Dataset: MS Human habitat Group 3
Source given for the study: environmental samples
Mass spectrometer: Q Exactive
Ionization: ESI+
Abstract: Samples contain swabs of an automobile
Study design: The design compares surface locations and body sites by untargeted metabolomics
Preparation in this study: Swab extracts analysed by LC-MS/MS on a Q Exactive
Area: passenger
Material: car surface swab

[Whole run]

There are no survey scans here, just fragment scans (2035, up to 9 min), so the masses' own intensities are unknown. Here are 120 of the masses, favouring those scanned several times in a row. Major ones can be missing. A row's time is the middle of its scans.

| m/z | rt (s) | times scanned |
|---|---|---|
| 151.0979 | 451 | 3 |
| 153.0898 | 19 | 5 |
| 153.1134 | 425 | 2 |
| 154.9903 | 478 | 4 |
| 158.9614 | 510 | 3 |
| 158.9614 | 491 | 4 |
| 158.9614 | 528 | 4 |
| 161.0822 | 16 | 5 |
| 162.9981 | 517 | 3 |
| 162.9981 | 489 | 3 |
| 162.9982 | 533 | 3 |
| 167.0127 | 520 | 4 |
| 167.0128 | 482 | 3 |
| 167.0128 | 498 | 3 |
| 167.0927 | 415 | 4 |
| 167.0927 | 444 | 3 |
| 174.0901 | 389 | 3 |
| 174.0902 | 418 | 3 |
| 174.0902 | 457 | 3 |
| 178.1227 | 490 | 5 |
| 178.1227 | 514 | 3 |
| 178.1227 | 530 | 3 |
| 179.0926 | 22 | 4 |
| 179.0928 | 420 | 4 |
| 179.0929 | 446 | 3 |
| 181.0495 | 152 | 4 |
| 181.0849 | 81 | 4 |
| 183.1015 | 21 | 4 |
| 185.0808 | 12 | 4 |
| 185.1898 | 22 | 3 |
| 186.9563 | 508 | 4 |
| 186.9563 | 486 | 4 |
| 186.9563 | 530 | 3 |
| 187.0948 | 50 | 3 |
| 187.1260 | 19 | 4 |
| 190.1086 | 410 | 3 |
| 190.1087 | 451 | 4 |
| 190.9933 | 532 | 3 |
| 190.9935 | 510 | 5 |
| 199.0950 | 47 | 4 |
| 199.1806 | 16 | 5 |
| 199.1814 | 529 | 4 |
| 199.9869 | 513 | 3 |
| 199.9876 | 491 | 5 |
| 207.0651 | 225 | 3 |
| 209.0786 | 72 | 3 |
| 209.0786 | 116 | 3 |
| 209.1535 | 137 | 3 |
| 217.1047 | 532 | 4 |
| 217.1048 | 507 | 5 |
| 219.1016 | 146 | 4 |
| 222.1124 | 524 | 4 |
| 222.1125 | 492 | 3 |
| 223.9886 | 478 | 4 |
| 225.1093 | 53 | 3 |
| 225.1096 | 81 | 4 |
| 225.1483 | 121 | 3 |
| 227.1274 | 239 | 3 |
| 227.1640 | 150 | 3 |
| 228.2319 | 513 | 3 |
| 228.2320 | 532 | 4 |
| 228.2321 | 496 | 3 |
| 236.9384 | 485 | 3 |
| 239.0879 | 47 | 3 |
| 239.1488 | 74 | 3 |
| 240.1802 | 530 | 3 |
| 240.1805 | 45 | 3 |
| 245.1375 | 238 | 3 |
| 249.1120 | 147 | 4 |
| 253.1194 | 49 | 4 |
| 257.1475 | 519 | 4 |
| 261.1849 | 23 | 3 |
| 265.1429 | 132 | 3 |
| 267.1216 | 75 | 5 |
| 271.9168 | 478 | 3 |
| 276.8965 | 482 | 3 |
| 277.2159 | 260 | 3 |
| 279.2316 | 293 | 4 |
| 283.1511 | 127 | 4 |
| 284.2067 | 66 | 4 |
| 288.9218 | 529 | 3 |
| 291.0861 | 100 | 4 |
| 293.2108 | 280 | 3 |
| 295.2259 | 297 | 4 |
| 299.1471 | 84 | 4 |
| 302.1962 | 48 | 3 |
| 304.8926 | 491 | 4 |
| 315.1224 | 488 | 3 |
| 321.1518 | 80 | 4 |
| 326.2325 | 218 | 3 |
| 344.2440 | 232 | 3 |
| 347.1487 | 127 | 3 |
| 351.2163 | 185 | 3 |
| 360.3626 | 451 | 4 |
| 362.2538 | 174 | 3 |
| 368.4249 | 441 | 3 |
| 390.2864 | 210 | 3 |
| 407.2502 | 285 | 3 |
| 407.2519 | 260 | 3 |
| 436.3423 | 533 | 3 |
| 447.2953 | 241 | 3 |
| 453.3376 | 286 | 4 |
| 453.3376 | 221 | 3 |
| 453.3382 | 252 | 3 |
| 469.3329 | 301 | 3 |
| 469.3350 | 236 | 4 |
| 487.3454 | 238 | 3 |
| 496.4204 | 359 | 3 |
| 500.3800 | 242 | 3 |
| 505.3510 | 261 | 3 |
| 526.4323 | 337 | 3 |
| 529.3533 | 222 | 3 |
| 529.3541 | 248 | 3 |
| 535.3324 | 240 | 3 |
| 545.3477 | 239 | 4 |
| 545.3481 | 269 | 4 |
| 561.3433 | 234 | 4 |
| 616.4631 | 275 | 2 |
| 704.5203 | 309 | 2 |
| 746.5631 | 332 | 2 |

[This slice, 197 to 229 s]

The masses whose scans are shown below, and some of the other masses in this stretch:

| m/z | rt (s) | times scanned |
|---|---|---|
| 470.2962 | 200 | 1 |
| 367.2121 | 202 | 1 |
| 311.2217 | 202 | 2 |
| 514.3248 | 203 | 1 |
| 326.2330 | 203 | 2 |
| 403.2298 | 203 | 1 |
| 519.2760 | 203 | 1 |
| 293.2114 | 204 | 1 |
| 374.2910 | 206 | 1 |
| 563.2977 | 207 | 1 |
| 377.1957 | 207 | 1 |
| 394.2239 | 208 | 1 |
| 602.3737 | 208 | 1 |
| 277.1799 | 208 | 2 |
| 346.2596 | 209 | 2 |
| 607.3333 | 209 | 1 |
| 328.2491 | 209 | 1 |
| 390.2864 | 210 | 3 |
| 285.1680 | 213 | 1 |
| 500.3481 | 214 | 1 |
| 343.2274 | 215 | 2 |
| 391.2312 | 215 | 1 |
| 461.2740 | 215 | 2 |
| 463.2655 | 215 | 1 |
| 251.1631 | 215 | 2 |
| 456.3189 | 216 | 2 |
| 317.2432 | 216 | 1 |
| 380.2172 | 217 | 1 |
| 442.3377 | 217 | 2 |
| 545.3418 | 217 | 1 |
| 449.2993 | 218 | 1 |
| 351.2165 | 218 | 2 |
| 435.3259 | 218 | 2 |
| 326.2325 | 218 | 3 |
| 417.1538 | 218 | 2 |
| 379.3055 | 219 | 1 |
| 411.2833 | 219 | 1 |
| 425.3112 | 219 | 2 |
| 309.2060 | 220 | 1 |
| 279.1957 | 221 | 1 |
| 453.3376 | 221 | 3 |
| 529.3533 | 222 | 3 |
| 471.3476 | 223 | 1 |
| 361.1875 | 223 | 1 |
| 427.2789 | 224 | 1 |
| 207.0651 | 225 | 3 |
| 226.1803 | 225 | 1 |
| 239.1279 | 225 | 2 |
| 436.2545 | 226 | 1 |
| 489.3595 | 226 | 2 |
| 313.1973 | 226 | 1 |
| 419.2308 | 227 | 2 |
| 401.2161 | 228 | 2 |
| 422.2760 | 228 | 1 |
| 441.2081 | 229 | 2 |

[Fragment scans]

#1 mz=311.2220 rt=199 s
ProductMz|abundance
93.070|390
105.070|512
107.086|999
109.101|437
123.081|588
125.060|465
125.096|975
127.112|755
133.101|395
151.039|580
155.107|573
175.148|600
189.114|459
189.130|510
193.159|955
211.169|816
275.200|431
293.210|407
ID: Composition C18H31O4+; not identified further. Confidence 1.00.
Assigned peaks: 93.070 C7H9+ | 105.070 C8H9+ | 107.086 C8H11+ | 109.101 C8H13+ | 123.081 C8H11O+ | 125.060 C7H9O2+ | 125.096 C8H13O+ | 127.112 C8H15O+ | 151.039 C8H7O3+ | 155.107 C9H15O2+ | 175.148 C13H19+ | 193.159 C13H21O+ | 211.169 C13H23O2+ | 275.200 C18H27O2+

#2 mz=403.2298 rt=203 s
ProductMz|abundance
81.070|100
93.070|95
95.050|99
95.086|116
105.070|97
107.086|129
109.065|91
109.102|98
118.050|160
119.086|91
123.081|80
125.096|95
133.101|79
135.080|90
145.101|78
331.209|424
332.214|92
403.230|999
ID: C18H36NaO8+; most likely C18H36O8 as [M+Na]+. No structure assigned. A better scan would help confirm this. Confidence 0.87.
Assigned peaks: 81.070 C6H9+ | 93.070 C7H9+ | 95.050 C6H7O+ | 95.086 C7H11+ | 105.070 C8H9+ | 107.086 C8H11+ | 109.065 C7H9O+ | 109.102 C8H13+ | 119.086 C9H11+ | 123.081 C8H11O+ | 125.096 C8H13O+ | 135.080 C9H11O+ | 145.101 C11H13+ | 331.209 C15H32NaO6+ | 403.230 C18H36NaO8+ precursor
Possible structures for C18H36O8 [M+Na]+ (probability): CCC(C)COCCOCCOCCOCCOCCOCCC(=O)O (0.27) | CCCCCOCCOCCOCCOCCOCCOCCC(=O)O (0.24) | none of these (0.49)

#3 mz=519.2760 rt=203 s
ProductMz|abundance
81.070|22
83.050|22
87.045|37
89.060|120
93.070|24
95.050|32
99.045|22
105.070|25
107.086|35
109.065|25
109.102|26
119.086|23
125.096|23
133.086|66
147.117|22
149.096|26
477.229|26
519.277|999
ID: C23H44NaO11+; most likely C23H44O11 as [M+Na]+. No structure assigned. Another ion of the same compound would help confirm this. Confidence 0.84.
Assigned peaks: 81.070 C6H9+ | 83.050 C5H7O+ | 89.060 C4H9O2+ | 93.070 C7H9+ | 95.050 C6H7O+ | 99.045 C5H7O2+ | 105.070 C8H9+ | 107.086 C8H11+ | 109.065 C7H9O+ | 109.102 C8H13+ | 119.086 C9H11+ | 125.096 C8H13O+ | 147.117 C11H15+ | 149.096 C10H13O+ | 519.277 C23H44NaO11+ precursor

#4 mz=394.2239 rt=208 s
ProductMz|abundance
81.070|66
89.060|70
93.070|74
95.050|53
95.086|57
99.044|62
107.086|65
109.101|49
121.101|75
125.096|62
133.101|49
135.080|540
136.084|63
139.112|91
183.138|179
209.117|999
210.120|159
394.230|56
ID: Tentatively Bisphenol A bis(2,3-dihydroxypropyl) ether, CC(C)(c1ccc(OCC(O)CO)cc1)c1ccc(OCC(O)CO)cc1 (C21H28O6, [M+NH4]+). Confidence 0.61.
Assigned peaks: 81.070 C6H9+ | 93.070 C7H9+ | 95.050 C6H7O+ | 95.086 C7H11+ | 99.044 C5H7O2+ | 107.086 C8H11+ | 109.101 C8H13+ | 121.101 C9H13+ | 125.096 C8H13O+ | 135.080 C9H11O+ | 139.112 C9H15O+ | 183.138 C11H19O2+ | 209.117 C12H17O3+
Possible structures for C21H28O6 [M+NH4]+ (probability): Bisphenol A bis(2,3-dihydroxypropyl) ether, CC(C)(c1ccc(OCC(O)CO)cc1)c1ccc(OCC(O)CO)cc1 (0.61) | CC(C)(c1ccccc1OCC(O)CO)c1ccccc1OCC(O)CO (0.05) | none of these (0.34)

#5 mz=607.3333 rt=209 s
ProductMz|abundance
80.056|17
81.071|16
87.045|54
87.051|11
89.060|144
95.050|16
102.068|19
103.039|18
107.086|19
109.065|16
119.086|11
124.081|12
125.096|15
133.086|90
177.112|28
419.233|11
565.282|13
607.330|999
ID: By mass alone: 125.096 C8H13O+, 119.086 C9H11+, 109.065 C7H9O+, 107.086 C8H11+, 103.039 C4H7O3+, 95.050 C6H7O+, 89.060 C4H9O2+, 81.071 C6H9+. Possible markers: 89.060 (polyethylene glycol unit).

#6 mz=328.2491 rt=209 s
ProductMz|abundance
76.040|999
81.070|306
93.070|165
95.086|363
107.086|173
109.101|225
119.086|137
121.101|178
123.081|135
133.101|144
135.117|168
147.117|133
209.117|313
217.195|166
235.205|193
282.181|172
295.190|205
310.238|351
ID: Probably FA 16:1;O amide of glycine, C18H33NO4, as [M+H]+. Confidence 0.71.
Assigned peaks: 76.040 C2H6NO2+ | 81.070 C6H9+ | 93.070 C7H9+ | 95.086 C7H11+ | 107.086 C8H11+ | 109.101 C8H13+ | 119.086 C9H11+ | 121.101 C9H13+ | 123.081 C8H11O+ | 135.117 C10H15+ | 147.117 C11H15+ | 217.195 C16H25+ | 235.205 C16H27O+ | 310.238 C18H32NO3+

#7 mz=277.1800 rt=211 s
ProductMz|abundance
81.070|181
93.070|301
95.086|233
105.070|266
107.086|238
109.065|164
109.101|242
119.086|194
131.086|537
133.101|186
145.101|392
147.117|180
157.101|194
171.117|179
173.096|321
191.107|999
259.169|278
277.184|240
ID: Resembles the [M+H-2H2O]+ spectrum of Dihydroartemisinin (CC1CCC2C(C)C(O)OC3OC4(C)CCC1C32OO4, m/z 249.1485); the precursor differs by +C2H4. That gives C17H25O3+. The formula is firmer than the structure.
Assigned peaks: 81.070 C6H9+ | 93.070 C7H9+ | 95.086 C7H11+ | 105.070 C8H9+ | 107.086 C8H11+ | 109.065 C7H9O+ | 109.101 C8H13+ | 119.086 C9H11+ | 131.086 C10H11+ | 145.101 C11H13+ | 147.117 C11H15+ | 157.101 C12H13+ | 171.117 C13H15+ | 173.096 C12H13O+ | 191.107 C12H15O2+ | 259.169 C17H23O2+

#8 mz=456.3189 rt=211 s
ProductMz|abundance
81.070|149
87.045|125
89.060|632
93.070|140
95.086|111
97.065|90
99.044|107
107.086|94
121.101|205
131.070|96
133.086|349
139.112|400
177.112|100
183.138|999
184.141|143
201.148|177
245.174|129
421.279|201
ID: C21H46NO9+; most likely C21H42O9 as [M+NH4]+. No structure assigned. Confidence 0.95.
Assigned peaks: 81.070 C6H9+ | 87.045 C4H7O2+ | 89.060 C4H9O2+ | 93.070 C7H9+ | 95.086 C7H11+ | 97.065 C6H9O+ | 99.044 C5H7O2+ | 107.086 C8H11+ | 121.101 C9H13+ | 131.070 C6H11O3+ | 139.112 C9H15O+ | 177.112 C8H17O4+ | 183.138 C11H19O2+ | 201.148 C11H21O3+ | 245.174 C13H25O4+ | 421.279 C21H41O8+
Possible structures for C21H42O9 [M+NH4]+ (probability): O=C(CCCCCCCCO)OCCOCCOCCOCCOCCOCCO (in silico) (0.07) | O=C(O)CCCCCCCCOCCOCCOCCOCCOCCOCCO (in silico) (0.03) | none of these (0.90)

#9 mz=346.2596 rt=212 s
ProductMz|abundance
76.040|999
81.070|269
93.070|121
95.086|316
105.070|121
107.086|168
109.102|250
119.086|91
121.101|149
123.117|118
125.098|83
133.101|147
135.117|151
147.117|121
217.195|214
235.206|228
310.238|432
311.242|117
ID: C18H36NO5+; most likely C18H35NO5 as [M+H]+. No structure assigned. Confidence 0.98. Class: Carboxylic acids and derivatives.
Assigned peaks: 76.040 C2H6NO2+ | 81.070 C6H9+ | 93.070 C7H9+ | 95.086 C7H11+ | 105.070 C8H9+ | 107.086 C8H11+ | 109.102 C8H13+ | 119.086 C9H11+ | 121.101 C9H13+ | 123.117 C9H15+ | 135.117 C10H15+ | 147.117 C11H15+ | 217.195 C16H25+ | 235.206 C16H27O+ | 310.238 C18H32NO3+

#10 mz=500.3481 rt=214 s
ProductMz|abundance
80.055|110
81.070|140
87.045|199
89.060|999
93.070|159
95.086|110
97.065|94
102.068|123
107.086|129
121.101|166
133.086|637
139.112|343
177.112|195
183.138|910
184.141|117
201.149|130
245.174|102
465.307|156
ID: By mass alone: 121.101 C9H13+, 107.086 C8H11+, 97.065 C6H9O+, 95.086 C7H11+, 93.070 C7H9+, 89.060 C4H9O2+, 87.045 C4H7O2+, 81.070 C6H9+. Possible markers: 89.060 (polyethylene glycol unit).

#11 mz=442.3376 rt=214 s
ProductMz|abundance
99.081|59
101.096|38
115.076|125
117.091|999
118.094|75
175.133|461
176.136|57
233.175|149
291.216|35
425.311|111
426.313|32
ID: Likely PPG (7), CC(O)COC(C)COC(C)COC(C)COC(C)COC(C)COC(C)CO (C21H44O8, [M+NH4]+). Confidence 0.76. Class: Organooxygen compounds.
Assigned peaks: 99.081 C6H11O+ | 115.076 C6H11O2+ | 117.091 C6H13O2+ | 175.133 C9H19O3+ | 233.175 C12H25O4+ | 425.311 C21H45O8+
Possible structures for C21H44O8 [M+NH4]+ (probability): PPG (7), CC(O)COC(C)COC(C)COC(C)COC(C)COC(C)COC(C)CO (0.76) | CC(O)COCC(C)OCC(C)OCC(C)OCC(C)OCC(C)OCC(C)O (0.04) | none of these (0.20)

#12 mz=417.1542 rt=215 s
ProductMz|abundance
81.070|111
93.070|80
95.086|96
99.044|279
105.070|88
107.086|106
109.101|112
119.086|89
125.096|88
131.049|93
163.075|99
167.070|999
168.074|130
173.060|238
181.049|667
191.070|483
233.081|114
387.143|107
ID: Composition C22H25O8+; not identified further. Confidence 0.96.
Assigned peaks: 81.070 C6H9+ | 93.070 C7H9+ | 95.086 C7H11+ | 99.044 C5H7O2+ | 105.070 C8H9+ | 107.086 C8H11+ | 109.101 C8H13+ | 119.086 C9H11+ | 125.096 C8H13O+ | 131.049 C9H7O+ | 163.075 C10H11O2+ | 167.070 C9H11O3+ | 173.060 C11H9O2+ | 181.049 C9H9O4+ | 191.070 C11H11O3+ | 233.081 C13H13O4+ | 387.143 C21H23O7+

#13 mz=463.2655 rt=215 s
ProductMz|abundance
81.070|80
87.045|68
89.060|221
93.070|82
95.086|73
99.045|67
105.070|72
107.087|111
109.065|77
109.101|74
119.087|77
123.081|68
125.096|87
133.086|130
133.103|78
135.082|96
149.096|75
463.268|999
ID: Appears at about the same time as scan 11, and together they fit one molecule, C21H44O8, as [M+NH4]+ there and [M+K]+ here. Without that clue: By mass alone: 149.096 C10H13O+, 125.096 C8H13O+, 123.081 C8H11O+, 109.101 C8H13+, 109.065 C7H9O+, 105.070 C8H9+, 99.045 C5H7O2+, 95.086 C7H11+, 93.070 C7H9+, 89.060 C4H9O2+, 87.045 C4H7O2+, 81.070 C6H9+. Possible markers: 89.060 (polyethylene glycol unit).

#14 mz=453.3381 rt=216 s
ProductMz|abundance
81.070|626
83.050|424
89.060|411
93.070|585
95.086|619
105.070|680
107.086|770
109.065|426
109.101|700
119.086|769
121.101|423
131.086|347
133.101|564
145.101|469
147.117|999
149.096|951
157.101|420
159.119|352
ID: Composition C30H45O3+; not identified further. Confidence 0.99. Class: Prenol lipids.
Assigned peaks: 81.070 C6H9+ | 83.050 C5H7O+ | 93.070 C7H9+ | 95.086 C7H11+ | 105.070 C8H9+ | 107.086 C8H11+ | 109.065 C7H9O+ | 109.101 C8H13+ | 119.086 C9H11+ | 121.101 C9H13+ | 131.086 C10H11+ | 145.101 C11H13+ | 147.117 C11H15+ | 149.096 C10H13O+ | 157.101 C12H13+

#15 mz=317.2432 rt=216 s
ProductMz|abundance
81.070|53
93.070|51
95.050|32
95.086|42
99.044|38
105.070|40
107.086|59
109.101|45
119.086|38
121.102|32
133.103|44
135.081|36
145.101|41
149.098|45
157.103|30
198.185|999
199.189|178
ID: By mass alone: 107.086 C8H11+, 93.070 C7H9+, 81.070 C6H9+. Formula candidates: C16H33N2O4+ 0.33.

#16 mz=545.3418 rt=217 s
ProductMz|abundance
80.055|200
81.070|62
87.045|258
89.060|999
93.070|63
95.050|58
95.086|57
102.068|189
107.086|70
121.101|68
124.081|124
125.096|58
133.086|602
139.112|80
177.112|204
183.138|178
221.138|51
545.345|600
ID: By mass alone: 125.096 C8H13O+, 121.101 C9H13+, 107.086 C8H11+, 95.086 C7H11+, 95.050 C6H7O+, 93.070 C7H9+, 89.060 C4H9O2+, 87.045 C4H7O2+, 81.070 C6H9+. Possible markers: 89.060 (polyethylene glycol unit). Formula candidates: C27H49N2O9+ 0.12.

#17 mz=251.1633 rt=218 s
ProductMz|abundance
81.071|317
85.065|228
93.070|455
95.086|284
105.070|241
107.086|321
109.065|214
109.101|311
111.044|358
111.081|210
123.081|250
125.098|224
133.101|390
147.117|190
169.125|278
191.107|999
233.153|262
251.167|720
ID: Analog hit: 2-Methyl-6-methylidene-9-propan-2-yl-11-oxatricyclo[6.2.1.01,5]undecan-8-ol | C=C1CC2(O)OC3(CC2C(C)C)C(C)CCC13 | [M+H-H2O]+ | delta +31.9898 | +O2. Ion formula C15H23O3+. Treat the relationship as a lead only.
Assigned peaks: 81.071 C6H9+ | 85.065 C5H9O+ | 93.070 C7H9+ | 95.086 C7H11+ | 105.070 C8H9+ | 107.086 C8H11+ | 109.065 C7H9O+ | 109.101 C8H13+ | 111.044 C6H7O2+ | 111.081 C7H11O+ | 123.081 C8H11O+ | 147.117 C11H15+ | 191.107 C12H15O2+ | 233.153 C15H21O2+ | 251.167 C15H23O3+ precursor

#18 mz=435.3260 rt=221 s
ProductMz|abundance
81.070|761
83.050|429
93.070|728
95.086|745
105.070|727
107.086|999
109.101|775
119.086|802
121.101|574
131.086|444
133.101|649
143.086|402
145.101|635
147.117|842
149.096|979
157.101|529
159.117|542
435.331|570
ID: Composition C30H43O2+; not identified further. Confidence 0.98. Class: Prenol lipids.
Assigned peaks: 81.070 C6H9+ | 83.050 C5H7O+ | 93.070 C7H9+ | 95.086 C7H11+ | 105.070 C8H9+ | 107.086 C8H11+ | 109.101 C8H13+ | 119.086 C9H11+ | 121.101 C9H13+ | 131.086 C10H11+ | 143.086 C11H11+ | 145.101 C11H13+ | 147.117 C11H15+ | 149.096 C10H13O+ | 157.101 C12H13+ | 159.117 C12H15+ | 435.331 C30H43O2+ precursor

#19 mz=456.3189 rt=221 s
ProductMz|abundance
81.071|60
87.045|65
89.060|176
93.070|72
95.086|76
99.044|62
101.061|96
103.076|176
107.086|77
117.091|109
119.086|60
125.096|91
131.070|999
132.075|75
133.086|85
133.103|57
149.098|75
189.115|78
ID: Best ion formula, uncertain: C21H46NO9+. A better scan would help confirm this. Confidence 0.70.
Assigned peaks: 87.045 C4H7O2+ | 89.060 C4H9O2+ | 93.070 C7H9+ | 95.086 C7H11+ | 99.044 C5H7O2+ | 103.076 C5H11O2+ | 107.086 C8H11+ | 117.091 C6H13O2+ | 119.086 C9H11+ | 125.096 C8H13O+ | 131.070 C6H11O3+
Possible structures for C21H42O9 [M+NH4]+ (probability): CC(O)COC(C)COC(C)COC(C)COC(C)COC(C)COC(C)C(=O)O (in silico) (0.12) | CC(O)COC(C)COC(C)COC(C)COC(C)COC(C)COCCC(=O)O (0.05) | none of these (0.83)

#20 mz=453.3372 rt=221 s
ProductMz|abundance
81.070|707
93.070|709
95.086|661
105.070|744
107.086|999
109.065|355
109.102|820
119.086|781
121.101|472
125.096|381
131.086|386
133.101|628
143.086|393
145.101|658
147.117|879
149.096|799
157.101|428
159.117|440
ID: Composition C30H45O3+; not identified further. Confidence 0.99. Class: Prenol lipids.
Assigned peaks: 81.070 C6H9+ | 93.070 C7H9+ | 95.086 C7H11+ | 105.070 C8H9+ | 107.086 C8H11+ | 109.065 C7H9O+ | 109.102 C8H13+ | 119.086 C9H11+ | 121.101 C9H13+ | 125.096 C8H13O+ | 131.086 C10H11+ | 143.086 C11H11+ | 145.101 C11H13+ | 147.117 C11H15+ | 149.096 C10H13O+ | 157.101 C12H13+ | 159.117 C12H15+

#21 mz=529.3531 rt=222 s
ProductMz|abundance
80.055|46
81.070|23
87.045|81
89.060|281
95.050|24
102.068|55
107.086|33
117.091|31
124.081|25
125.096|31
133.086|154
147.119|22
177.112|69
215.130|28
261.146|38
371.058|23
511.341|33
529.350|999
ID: By mass alone: 125.096 C8H13O+, 117.091 C6H13O2+, 107.086 C8H11+, 95.050 C6H7O+, 89.060 C4H9O2+, 87.045 C4H7O2+, 81.070 C6H9+. Possible markers: 89.060 (polyethylene glycol unit).

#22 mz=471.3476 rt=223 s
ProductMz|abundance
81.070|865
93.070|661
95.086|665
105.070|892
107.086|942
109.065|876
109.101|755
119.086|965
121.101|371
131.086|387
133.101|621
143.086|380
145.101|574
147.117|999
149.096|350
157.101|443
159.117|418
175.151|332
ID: Composition C30H47O4+; not identified further. Confidence 0.99.
Assigned peaks: 81.070 C6H9+ | 93.070 C7H9+ | 95.086 C7H11+ | 105.070 C8H9+ | 107.086 C8H11+ | 109.065 C7H9O+ | 109.101 C8H13+ | 119.086 C9H11+ | 121.101 C9H13+ | 131.086 C10H11+ | 143.086 C11H11+ | 145.101 C11H13+ | 147.117 C11H15+ | 149.096 C10H13O+ | 157.101 C12H13+ | 159.117 C12H15+

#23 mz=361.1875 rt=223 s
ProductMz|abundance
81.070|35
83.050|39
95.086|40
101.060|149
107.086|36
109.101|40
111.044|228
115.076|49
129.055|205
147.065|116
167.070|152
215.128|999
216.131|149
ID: C17H29O8+; most likely C17H28O8 as [M+H]+. No structure assigned. A better scan would help confirm this. Confidence 0.78.
Assigned peaks: 95.086 C7H11+ | 101.060 C5H9O2+ | 109.101 C8H13+ | 111.044 C6H7O2+ | 115.076 C6H11O2+ | 129.055 C6H9O3+ | 147.065 C6H11O4+ | 167.070 C9H11O3+ | 215.128 C11H19O4+
Possible structures for C17H28O8 [M+H]+ (probability): CC(C)(COC(=O)CCCCC(=O)O)COC(=O)CCCCC(=O)O (0.33) | 6-[5-(5-carboxypentanoyloxy)pentoxy]-6-oxohexanoic acid, O=C(O)CCCCC(=O)OCCCCCOC(=O)CCCCC(=O)O (0.07) | 6-[3-(5-carboxypentanoyloxy)pentoxy]-6-oxohexanoic acid, CCC(CCOC(=O)CCCCC(=O)O)OC(=O)CCCCC(=O)O (0.06) | 6-[2-(5-carboxypentanoyloxy)pentoxy]-6-oxohexanoic acid, CCCC(COC(=O)CCCCC(=O)O)OC(=O)CCCCC(=O)O (0.04) | 6-[4-(5-carboxypentanoyloxy)pentoxy]-6-oxohexanoic acid, CC(CCCOC(=O)CCCCC(=O)O)OC(=O)CCCCC(=O)O (0.03) | none of these (0.47)

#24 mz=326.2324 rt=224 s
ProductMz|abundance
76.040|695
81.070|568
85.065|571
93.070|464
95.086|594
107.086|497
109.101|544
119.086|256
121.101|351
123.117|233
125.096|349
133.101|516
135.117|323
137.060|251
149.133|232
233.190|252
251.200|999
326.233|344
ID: Composition C18H32NO4+; not identified further. Confidence 0.99. Class: Carboxylic acids and derivatives.
Assigned peaks: 76.040 C2H6NO2+ | 81.070 C6H9+ | 85.065 C5H9O+ | 93.070 C7H9+ | 95.086 C7H11+ | 107.086 C8H11+ | 109.101 C8H13+ | 119.086 C9H11+ | 121.101 C9H13+ | 123.117 C9H15+ | 125.096 C8H13O+ | 135.117 C10H15+ | 137.060 C8H9O2+ | 149.133 C11H17+ | 233.190 C16H25O+ | 251.200 C16H27O2+ | 326.233 C18H32NO4+ precursor

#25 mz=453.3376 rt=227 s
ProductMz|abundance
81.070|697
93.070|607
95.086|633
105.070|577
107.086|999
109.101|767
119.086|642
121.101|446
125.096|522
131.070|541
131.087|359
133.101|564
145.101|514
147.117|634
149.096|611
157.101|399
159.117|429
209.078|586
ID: Composition C30H45O3+; not identified further. Confidence 1.00.
Assigned peaks: 81.070 C6H9+ | 93.070 C7H9+ | 95.086 C7H11+ | 105.070 C8H9+ | 107.086 C8H11+ | 109.101 C8H13+ | 119.086 C9H11+ | 121.101 C9H13+ | 125.096 C8H13O+ | 131.070 C6H11O3+ | 145.101 C11H13+ | 147.117 C11H15+ | 149.096 C10H13O+ | 157.101 C12H13+ | 159.117 C12H15+

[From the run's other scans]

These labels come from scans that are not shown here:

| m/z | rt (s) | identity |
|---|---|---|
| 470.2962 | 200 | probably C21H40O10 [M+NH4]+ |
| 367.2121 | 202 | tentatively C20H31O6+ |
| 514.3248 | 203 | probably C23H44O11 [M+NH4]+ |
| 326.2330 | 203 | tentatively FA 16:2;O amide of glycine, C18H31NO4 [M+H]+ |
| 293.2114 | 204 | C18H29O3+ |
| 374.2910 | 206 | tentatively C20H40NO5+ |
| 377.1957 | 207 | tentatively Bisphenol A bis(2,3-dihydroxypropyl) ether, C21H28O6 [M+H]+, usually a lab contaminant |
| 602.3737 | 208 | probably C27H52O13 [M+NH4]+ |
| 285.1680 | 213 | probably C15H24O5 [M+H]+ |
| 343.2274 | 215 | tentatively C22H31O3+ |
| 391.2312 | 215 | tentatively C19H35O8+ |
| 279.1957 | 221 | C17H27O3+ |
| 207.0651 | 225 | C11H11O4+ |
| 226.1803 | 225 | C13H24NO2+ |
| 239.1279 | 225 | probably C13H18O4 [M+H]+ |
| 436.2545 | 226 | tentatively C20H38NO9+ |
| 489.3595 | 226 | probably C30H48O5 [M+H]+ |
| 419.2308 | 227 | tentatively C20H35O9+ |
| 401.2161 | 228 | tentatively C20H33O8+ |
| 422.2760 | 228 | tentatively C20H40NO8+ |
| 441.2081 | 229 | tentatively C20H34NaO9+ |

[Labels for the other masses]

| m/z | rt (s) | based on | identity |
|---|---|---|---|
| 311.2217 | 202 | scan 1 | C18H31O4+ |
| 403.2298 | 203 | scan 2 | probably C18H36O8 [M+Na]+ |
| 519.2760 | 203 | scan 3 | probably C23H44O11 [M+Na]+ |
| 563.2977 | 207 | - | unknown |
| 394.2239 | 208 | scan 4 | tentatively Bisphenol A bis(2,3-dihydroxypropyl) ether, C21H28O6 [M+NH4]+, usually a lab contaminant |
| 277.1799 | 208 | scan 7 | C17H25O3+ |
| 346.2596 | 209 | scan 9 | probably C18H35NO5 [M+H]+ |
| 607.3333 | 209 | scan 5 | unknown |
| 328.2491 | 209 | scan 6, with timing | likely FA 16:1;O amide of glycine, C18H33NO4 [M+H]+, though it may just be [M+H-H2O]+ of the molecule that gives 346.2596 (C18H35NO5) |
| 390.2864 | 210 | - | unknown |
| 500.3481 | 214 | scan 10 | unknown |
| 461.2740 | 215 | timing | probably [M+Na]+ of the molecule that gives 456.3189 (C21H42O9) |
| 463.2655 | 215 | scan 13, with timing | probably [M+K]+ of the molecule that gives 442.3377 (likely PPG (7)), usually a lab contaminant |
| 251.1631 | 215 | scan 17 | C15H23O3+ |
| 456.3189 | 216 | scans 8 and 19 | probably C21H42O9 [M+NH4]+ |
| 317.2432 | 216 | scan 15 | unknown |
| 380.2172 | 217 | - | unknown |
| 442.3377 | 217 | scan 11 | likely PPG (7), C21H44O8 [M+NH4]+, usually a lab contaminant |
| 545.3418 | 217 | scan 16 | unknown |
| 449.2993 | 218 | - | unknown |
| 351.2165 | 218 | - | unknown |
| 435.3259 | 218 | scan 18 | C30H43O2+ |
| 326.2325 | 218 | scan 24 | C18H32NO4+ |
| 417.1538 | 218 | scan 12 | C22H25O8+ |
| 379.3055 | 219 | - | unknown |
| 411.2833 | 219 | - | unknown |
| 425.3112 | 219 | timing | probably [M+H]+ of the molecule that gives 442.3377 (likely PPG (7)), usually a lab contaminant |
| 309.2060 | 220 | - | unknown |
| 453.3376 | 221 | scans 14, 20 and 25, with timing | probably [M+H-2H2O]+ of the molecule that gives 489.3595 (C30H48O5) |
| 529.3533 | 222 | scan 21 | unknown |
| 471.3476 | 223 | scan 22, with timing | probably [M+H-H2O]+ of the molecule that gives 489.3595 (C30H48O5) |
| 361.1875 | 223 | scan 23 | probably C17H28O8 [M+H]+ |
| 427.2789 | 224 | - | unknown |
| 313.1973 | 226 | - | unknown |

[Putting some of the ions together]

- At 216 s, 2 masses probably come from one molecule, C21H42O9: 456.3189 [M+NH4]+ and 461.2740 [M+Na]+.
- At 217 s, 3 masses probably come from one molecule, likely PPG (7) (C21H44O8), usually a lab contaminant: 442.3377 [M+NH4]+, 425.3112 [M+H]+ and 463.2655 [M+K]+.
- At 226 s, 3 masses probably come from one molecule, C30H48O5: 489.3595 [M+H]+, 471.3476 [M+H-H2O]+ and 453.3376 [M+H-2H2O]+.